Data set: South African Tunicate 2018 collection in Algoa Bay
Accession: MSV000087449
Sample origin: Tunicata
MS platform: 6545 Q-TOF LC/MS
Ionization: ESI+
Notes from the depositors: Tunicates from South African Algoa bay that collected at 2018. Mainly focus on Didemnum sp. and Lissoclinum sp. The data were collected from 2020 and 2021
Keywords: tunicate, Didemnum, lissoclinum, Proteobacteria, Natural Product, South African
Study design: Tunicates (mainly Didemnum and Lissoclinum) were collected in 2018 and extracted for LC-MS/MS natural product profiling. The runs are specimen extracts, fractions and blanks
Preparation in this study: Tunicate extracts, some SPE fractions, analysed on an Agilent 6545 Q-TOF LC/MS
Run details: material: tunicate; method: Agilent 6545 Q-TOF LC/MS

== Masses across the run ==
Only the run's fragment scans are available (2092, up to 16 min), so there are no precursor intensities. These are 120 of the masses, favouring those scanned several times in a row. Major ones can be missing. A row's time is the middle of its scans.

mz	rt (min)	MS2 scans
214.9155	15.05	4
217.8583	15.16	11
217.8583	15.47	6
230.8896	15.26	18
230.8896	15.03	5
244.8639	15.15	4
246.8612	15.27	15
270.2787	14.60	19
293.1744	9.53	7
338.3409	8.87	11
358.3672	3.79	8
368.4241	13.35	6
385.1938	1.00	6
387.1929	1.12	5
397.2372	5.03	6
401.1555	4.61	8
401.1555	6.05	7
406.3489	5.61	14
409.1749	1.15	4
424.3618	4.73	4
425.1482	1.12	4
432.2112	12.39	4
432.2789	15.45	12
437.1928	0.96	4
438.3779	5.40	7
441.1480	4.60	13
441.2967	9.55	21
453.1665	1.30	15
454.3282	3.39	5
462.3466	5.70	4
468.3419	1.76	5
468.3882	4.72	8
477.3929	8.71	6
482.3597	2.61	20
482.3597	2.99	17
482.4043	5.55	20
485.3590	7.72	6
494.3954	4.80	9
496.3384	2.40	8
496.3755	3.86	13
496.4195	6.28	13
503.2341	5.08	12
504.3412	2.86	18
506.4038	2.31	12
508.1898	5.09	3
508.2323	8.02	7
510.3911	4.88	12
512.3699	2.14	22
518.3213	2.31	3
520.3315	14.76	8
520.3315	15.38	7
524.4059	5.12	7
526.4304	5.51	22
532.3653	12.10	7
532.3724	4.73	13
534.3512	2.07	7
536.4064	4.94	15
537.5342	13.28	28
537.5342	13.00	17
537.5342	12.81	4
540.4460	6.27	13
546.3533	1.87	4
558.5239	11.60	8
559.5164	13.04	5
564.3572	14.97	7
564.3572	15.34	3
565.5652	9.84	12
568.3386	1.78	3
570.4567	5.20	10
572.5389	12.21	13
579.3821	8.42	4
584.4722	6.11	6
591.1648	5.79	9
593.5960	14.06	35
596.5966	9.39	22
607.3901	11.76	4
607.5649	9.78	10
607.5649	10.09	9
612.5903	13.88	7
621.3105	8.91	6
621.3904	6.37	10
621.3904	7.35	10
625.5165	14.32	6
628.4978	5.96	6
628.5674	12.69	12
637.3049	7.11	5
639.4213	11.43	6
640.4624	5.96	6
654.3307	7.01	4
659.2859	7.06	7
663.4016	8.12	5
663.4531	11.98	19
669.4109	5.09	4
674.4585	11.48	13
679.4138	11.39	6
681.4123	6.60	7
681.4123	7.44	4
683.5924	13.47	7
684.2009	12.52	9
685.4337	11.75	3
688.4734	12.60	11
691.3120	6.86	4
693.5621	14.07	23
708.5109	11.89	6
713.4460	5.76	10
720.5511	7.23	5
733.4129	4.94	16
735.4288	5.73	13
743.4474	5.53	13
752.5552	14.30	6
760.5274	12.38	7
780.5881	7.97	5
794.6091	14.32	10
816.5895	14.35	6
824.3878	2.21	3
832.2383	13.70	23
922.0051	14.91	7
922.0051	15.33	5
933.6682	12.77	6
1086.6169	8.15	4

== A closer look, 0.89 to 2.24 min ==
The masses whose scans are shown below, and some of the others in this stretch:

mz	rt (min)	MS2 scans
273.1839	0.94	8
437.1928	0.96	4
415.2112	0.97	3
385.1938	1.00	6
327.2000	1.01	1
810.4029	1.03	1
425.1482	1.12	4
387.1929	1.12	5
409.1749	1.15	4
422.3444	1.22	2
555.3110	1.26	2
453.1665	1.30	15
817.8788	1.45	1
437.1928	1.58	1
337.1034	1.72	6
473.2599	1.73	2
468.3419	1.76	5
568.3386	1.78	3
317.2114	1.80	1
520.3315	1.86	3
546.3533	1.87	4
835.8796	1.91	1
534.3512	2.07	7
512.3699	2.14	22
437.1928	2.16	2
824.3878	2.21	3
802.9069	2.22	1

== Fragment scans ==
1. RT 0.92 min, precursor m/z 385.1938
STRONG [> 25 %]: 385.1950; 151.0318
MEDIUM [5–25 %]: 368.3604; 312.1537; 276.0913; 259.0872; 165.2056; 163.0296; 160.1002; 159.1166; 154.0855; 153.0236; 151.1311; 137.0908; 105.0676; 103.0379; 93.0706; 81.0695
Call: Small ions: 159.1166 C12H15+, 93.0706 C7H9+, 81.0695 C6H9+.

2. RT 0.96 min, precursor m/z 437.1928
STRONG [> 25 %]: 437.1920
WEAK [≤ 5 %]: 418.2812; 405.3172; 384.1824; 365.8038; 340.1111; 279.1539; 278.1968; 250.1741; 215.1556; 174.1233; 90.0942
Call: Tentative composition C24H30NaO6+. This scan alone may not settle the call.

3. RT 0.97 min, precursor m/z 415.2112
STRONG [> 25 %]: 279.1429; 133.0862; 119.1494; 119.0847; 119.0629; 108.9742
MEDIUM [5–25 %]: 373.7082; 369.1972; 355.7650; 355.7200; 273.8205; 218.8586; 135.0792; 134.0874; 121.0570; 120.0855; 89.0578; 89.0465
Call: Tentative composition C24H31O6+. Some main peaks are unassigned, so the spectrum may be mixed.

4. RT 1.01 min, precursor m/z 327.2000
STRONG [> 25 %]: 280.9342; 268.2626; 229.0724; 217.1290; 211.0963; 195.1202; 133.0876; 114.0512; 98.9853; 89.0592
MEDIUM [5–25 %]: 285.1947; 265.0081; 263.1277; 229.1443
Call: [M+H]+ of C14H30O8, probably heptaethylene glycol, OCCOCCOCCOCCOCCOCCOCCO.

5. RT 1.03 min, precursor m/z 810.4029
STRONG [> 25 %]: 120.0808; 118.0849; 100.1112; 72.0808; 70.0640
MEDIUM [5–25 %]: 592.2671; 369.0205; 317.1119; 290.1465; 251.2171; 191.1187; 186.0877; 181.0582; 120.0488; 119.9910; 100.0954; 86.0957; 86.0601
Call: Small ions: 120.0808 C8H10N+, 100.1112 C6H14N+, 86.0957 C5H12N+, 86.0601 C4H8NO+, 72.0808 C4H10N+. Commonly read as 120.0808 (phenylalanine immonium), 86.0957 (leucine or isoleucine immonium), though other structures fit.

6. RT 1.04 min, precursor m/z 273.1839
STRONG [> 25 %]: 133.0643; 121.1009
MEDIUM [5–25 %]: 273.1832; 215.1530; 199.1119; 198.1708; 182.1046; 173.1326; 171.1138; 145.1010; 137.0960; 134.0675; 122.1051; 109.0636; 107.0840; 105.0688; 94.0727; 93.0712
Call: Tentative composition C18H25O2+.
Fragment ions:
- 105.0688: C8H9+
- 121.1009: C9H13+
- 133.0643: C9H9O+
- 137.0960: C9H13O+
- 145.1010: C11H13+
- 173.1326: C13H17+
- 199.1119: C14H15O+
- 273.1832: precursor

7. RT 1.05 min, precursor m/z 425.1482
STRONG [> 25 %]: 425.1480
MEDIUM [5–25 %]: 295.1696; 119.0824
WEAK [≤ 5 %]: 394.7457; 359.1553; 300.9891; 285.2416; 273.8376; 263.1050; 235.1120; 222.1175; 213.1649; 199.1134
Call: Tentative composition C21H26KN2O5+. Another ion of the same compound would help confirm this.

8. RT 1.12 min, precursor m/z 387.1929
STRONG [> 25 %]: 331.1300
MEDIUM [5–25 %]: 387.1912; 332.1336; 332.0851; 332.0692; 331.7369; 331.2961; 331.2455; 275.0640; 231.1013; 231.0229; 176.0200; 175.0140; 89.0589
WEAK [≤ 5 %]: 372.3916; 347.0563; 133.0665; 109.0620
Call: C21H27N2O5+; most likely C21H26N2O5 as [M+H]+. No structure assigned.
Fragment ions:
- 231.1013: C14H15O3+
- 331.1300: C17H19N2O5+
- 387.1912: precursor

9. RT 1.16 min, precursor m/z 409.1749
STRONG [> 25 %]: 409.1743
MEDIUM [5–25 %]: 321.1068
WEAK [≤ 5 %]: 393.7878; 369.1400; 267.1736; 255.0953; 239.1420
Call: Elutes with scan 8, and the two masses fit one molecule, C21H26N2O5, as [M+H]+ there and [M+Na]+ here. Going by this scan only: Tentative composition C23H25N2O5+. This scan alone may not settle the call.

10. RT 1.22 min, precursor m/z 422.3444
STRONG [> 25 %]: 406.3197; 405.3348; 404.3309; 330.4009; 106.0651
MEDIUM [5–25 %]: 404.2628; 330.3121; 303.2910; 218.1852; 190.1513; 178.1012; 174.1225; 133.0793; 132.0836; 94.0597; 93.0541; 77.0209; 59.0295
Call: Small ions: 106.0651 C7H8N+, 93.0541 C3H9O3+.

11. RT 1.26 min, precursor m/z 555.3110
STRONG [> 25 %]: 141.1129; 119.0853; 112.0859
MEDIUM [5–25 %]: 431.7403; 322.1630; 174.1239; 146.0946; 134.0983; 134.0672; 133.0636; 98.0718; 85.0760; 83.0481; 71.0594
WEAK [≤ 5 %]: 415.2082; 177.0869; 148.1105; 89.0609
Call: Small ions: 141.1129 C6H13N4+, 119.0853 C9H11+, 85.0760 C4H9N2+.

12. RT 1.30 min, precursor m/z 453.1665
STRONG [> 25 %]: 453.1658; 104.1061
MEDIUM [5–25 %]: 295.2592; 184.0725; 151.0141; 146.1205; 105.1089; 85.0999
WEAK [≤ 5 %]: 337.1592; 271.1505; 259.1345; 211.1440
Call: Tentative composition C24H30KO6+. This scan alone may not settle the call. Some main peaks are unassigned, so the spectrum may be mixed.

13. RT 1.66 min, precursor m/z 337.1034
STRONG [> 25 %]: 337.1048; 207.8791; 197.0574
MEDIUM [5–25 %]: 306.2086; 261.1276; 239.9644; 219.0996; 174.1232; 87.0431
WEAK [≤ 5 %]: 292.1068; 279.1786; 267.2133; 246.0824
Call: Tentative composition C18H18NaO5+. This scan alone may not settle the call.

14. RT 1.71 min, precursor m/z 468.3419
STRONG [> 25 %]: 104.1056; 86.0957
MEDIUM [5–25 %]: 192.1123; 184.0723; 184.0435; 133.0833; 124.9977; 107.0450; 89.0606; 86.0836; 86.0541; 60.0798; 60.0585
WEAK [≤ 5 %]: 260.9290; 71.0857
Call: Tentative composition C23H51NO6P+. This scan alone may not settle the call.

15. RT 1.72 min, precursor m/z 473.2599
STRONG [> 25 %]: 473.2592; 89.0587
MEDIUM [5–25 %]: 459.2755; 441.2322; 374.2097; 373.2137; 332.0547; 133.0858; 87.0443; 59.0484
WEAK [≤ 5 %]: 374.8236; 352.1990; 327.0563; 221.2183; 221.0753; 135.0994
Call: Neutral losses: CH4O to 441.2322. Small ions: 87.0443 C4H7O2+, 59.0484 C3H7O+.

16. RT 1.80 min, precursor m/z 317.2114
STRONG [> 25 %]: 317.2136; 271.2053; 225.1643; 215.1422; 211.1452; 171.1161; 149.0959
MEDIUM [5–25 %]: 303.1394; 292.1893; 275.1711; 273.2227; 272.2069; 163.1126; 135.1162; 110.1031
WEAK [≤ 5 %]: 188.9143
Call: C20H29O3+; most likely C20H28O3 as [M+H]+. No structure assigned.
Chance of each structure for C20H30O4 [M+H-H2O]+:
- CC(C)C1(O)C=C2C(=O)CC3C(C)(C(=O)O)CCCC3(C)C2CC1 (14%)
- other (86%)
Fragment ions:
- 135.1162: C10H15+
- 149.0959: C10H13O+
- 163.1126: C11H15O+
- 171.1161: C13H15+
- 215.1422: C15H19O+
- 225.1643: C17H21+
- 271.2053: C19H27O+
- 273.2227: C19H29O+
- 317.2136: precursor

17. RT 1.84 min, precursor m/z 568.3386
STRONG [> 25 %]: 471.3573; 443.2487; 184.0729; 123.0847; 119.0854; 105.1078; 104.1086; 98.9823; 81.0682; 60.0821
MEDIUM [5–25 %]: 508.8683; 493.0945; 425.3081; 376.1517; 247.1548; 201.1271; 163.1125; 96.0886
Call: The ion is C28H52NNaO7P+. Another ion of the same compound would help confirm this.

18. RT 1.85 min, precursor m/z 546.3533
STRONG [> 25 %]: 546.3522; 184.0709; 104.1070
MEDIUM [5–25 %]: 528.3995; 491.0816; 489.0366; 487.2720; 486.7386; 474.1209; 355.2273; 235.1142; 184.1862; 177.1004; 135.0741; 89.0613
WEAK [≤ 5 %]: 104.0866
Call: Tentative composition C26H54NNaO7P+.

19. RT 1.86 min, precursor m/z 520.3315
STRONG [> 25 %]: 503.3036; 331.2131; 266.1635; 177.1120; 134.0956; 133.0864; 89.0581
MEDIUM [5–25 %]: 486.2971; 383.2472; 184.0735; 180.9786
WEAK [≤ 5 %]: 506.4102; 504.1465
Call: The ion is C22H50NO12+. Class: Organooxygen compounds.
Fragment ions:
- 133.0864: C6H13O3+
- 177.1120: C8H17O4+
- 503.3036: C22H47O12+

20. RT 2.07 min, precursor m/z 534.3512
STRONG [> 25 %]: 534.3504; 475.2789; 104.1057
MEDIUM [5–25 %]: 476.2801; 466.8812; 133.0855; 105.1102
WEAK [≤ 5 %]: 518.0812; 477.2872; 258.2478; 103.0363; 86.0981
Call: The ion is C25H54NNaO7P+. Another ion of the same compound would help confirm this.

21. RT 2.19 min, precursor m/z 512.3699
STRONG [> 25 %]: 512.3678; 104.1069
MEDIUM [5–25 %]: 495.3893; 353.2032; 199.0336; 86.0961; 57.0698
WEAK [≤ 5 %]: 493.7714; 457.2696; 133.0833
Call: Tentatively 1-O-(2-methoxyhexadecyl)-glycerol-3-phosphocholine, CCCCCCCCCCCCCCC(COCC(O)COP(=O)([O-])OCC[N+](C)(C)C)OC or a related isomer (C25H54NO7P, [M+H]+). Class: Glycerophospholipids.
Fragment ions:
- 57.0698: C4H9+
- 86.0961: C5H12N+
- 104.1069: C5H14NO+
- 512.3678: precursor

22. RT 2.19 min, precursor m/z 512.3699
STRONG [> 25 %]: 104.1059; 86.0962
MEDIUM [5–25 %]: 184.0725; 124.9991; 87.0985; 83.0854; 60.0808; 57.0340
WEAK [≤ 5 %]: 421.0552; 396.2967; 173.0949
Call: The ion is C25H55NO7P+. This scan alone may not settle the call.

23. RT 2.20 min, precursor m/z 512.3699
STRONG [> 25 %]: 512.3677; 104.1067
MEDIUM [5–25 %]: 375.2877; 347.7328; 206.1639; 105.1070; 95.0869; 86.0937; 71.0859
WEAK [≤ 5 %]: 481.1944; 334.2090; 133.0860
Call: C25H55NO7P+; most likely C25H54NO7P as [M+H]+. No structure assigned. Class: Glycerophospholipids. This scan alone may not settle the call.
Chance of each structure for C25H54NO7P [M+H]+:
- 1-O-(2-methoxyhexadecyl)-glycerol-3-phosphocholine, CCCCCCCCCCCCCCC(COCC(O)COP(=O)([O-])OCC[N+](C)(C)C)OC (20%)
- CCCCCCCCCCCCCCCC(C)(O)OCC(O)COP(=O)([O-])OCC[N+](C)(C)C (3%)
- other (77%)
Fragment ions:
- 71.0859: C5H11+
- 104.1067: C5H14NO+
- 375.2877: C24H39O3+
- 512.3677: precursor

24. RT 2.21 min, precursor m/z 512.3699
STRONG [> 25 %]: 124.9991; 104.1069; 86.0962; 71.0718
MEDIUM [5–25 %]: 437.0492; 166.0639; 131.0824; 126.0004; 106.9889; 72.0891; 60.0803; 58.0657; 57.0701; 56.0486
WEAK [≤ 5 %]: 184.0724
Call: C25H55NO7P+; most likely C25H54NO7P as [M+H]+. No structure assigned. Class: Glycerophospholipids.
Chance of each structure for C25H54NO7P [M+H]+:
- 1-O-(2-methoxyhexadecyl)-glycerol-3-phosphocholine, CCCCCCCCCCCCCCC(COCC(O)COP(=O)([O-])OCC[N+](C)(C)C)OC (22%)
- CCCCCCCCCCCCCCCC(C)(O)OCC(O)COP(=O)([O-])OCC[N+](C)(C)C (4%)
- other (74%)
Fragment ions:
- 56.0486: C3H6N+
- 57.0701: C4H9+
- 58.0657: C3H8N+
- 60.0803: C3H10N+
- 86.0962: C5H12N+
- 104.1069: C5H14NO+
- 106.9889: C2H4O3P+
- 124.9991: C2H6O4P+

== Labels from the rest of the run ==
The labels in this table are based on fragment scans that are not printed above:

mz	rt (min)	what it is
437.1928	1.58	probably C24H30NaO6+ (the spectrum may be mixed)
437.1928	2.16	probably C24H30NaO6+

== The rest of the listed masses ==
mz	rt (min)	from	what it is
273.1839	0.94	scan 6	tentatively C18H25O2+
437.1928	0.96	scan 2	tentatively C24H30NaO6+
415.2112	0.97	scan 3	tentatively C24H31O6+ (the spectrum may be mixed)
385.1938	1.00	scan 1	no label
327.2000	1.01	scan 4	likely heptaethylene glycol, C14H30O8 [M+H]+, usually a lab contaminant
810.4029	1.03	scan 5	no label
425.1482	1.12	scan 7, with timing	probably [M+K]+ of the molecule that gives 387.1929 (C21H26N2O5)
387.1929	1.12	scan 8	probably C21H26N2O5 [M+H]+
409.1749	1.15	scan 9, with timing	tentatively C23H25N2O5+, though it may just be [M+Na]+ of the molecule that gives 387.1929 (C21H26N2O5)
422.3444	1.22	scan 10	no label
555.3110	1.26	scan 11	no label
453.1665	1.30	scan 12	tentatively C24H30KO6+ (the spectrum may be mixed)
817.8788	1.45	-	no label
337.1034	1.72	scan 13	tentatively C18H18NaO5+
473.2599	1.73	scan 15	no label
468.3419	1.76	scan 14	tentatively C23H51NO6P+
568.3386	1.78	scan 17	probably C28H52NNaO7P+
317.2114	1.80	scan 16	probably C20H28O3 [M+H]+
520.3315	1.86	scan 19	C22H50NO12+
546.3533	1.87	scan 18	tentatively C26H54NNaO7P+
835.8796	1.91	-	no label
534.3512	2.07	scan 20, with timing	probably [M+Na]+ of the molecule that gives 512.3699 (C25H54NO7P)
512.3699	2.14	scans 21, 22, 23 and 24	tentatively 1-O-(2-methoxyhexadecyl)-glycerol-3-phosphocholine or an isomer, C25H54NO7P [M+H]+
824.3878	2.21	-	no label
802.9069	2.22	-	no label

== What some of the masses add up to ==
- At 1.12 min, 2 masses probably come from one molecule, C21H26N2O5: 387.1929 [M+H]+ and 425.1482 [M+K]+.
- At 2.14 min, 2 masses probably come from one molecule, tentatively 1-O-(2-methoxyhexadecyl)-glycerol-3-phosphocholine or an isomer (C25H54NO7P): 512.3699 [M+H]+ and 534.3512 [M+Na]+.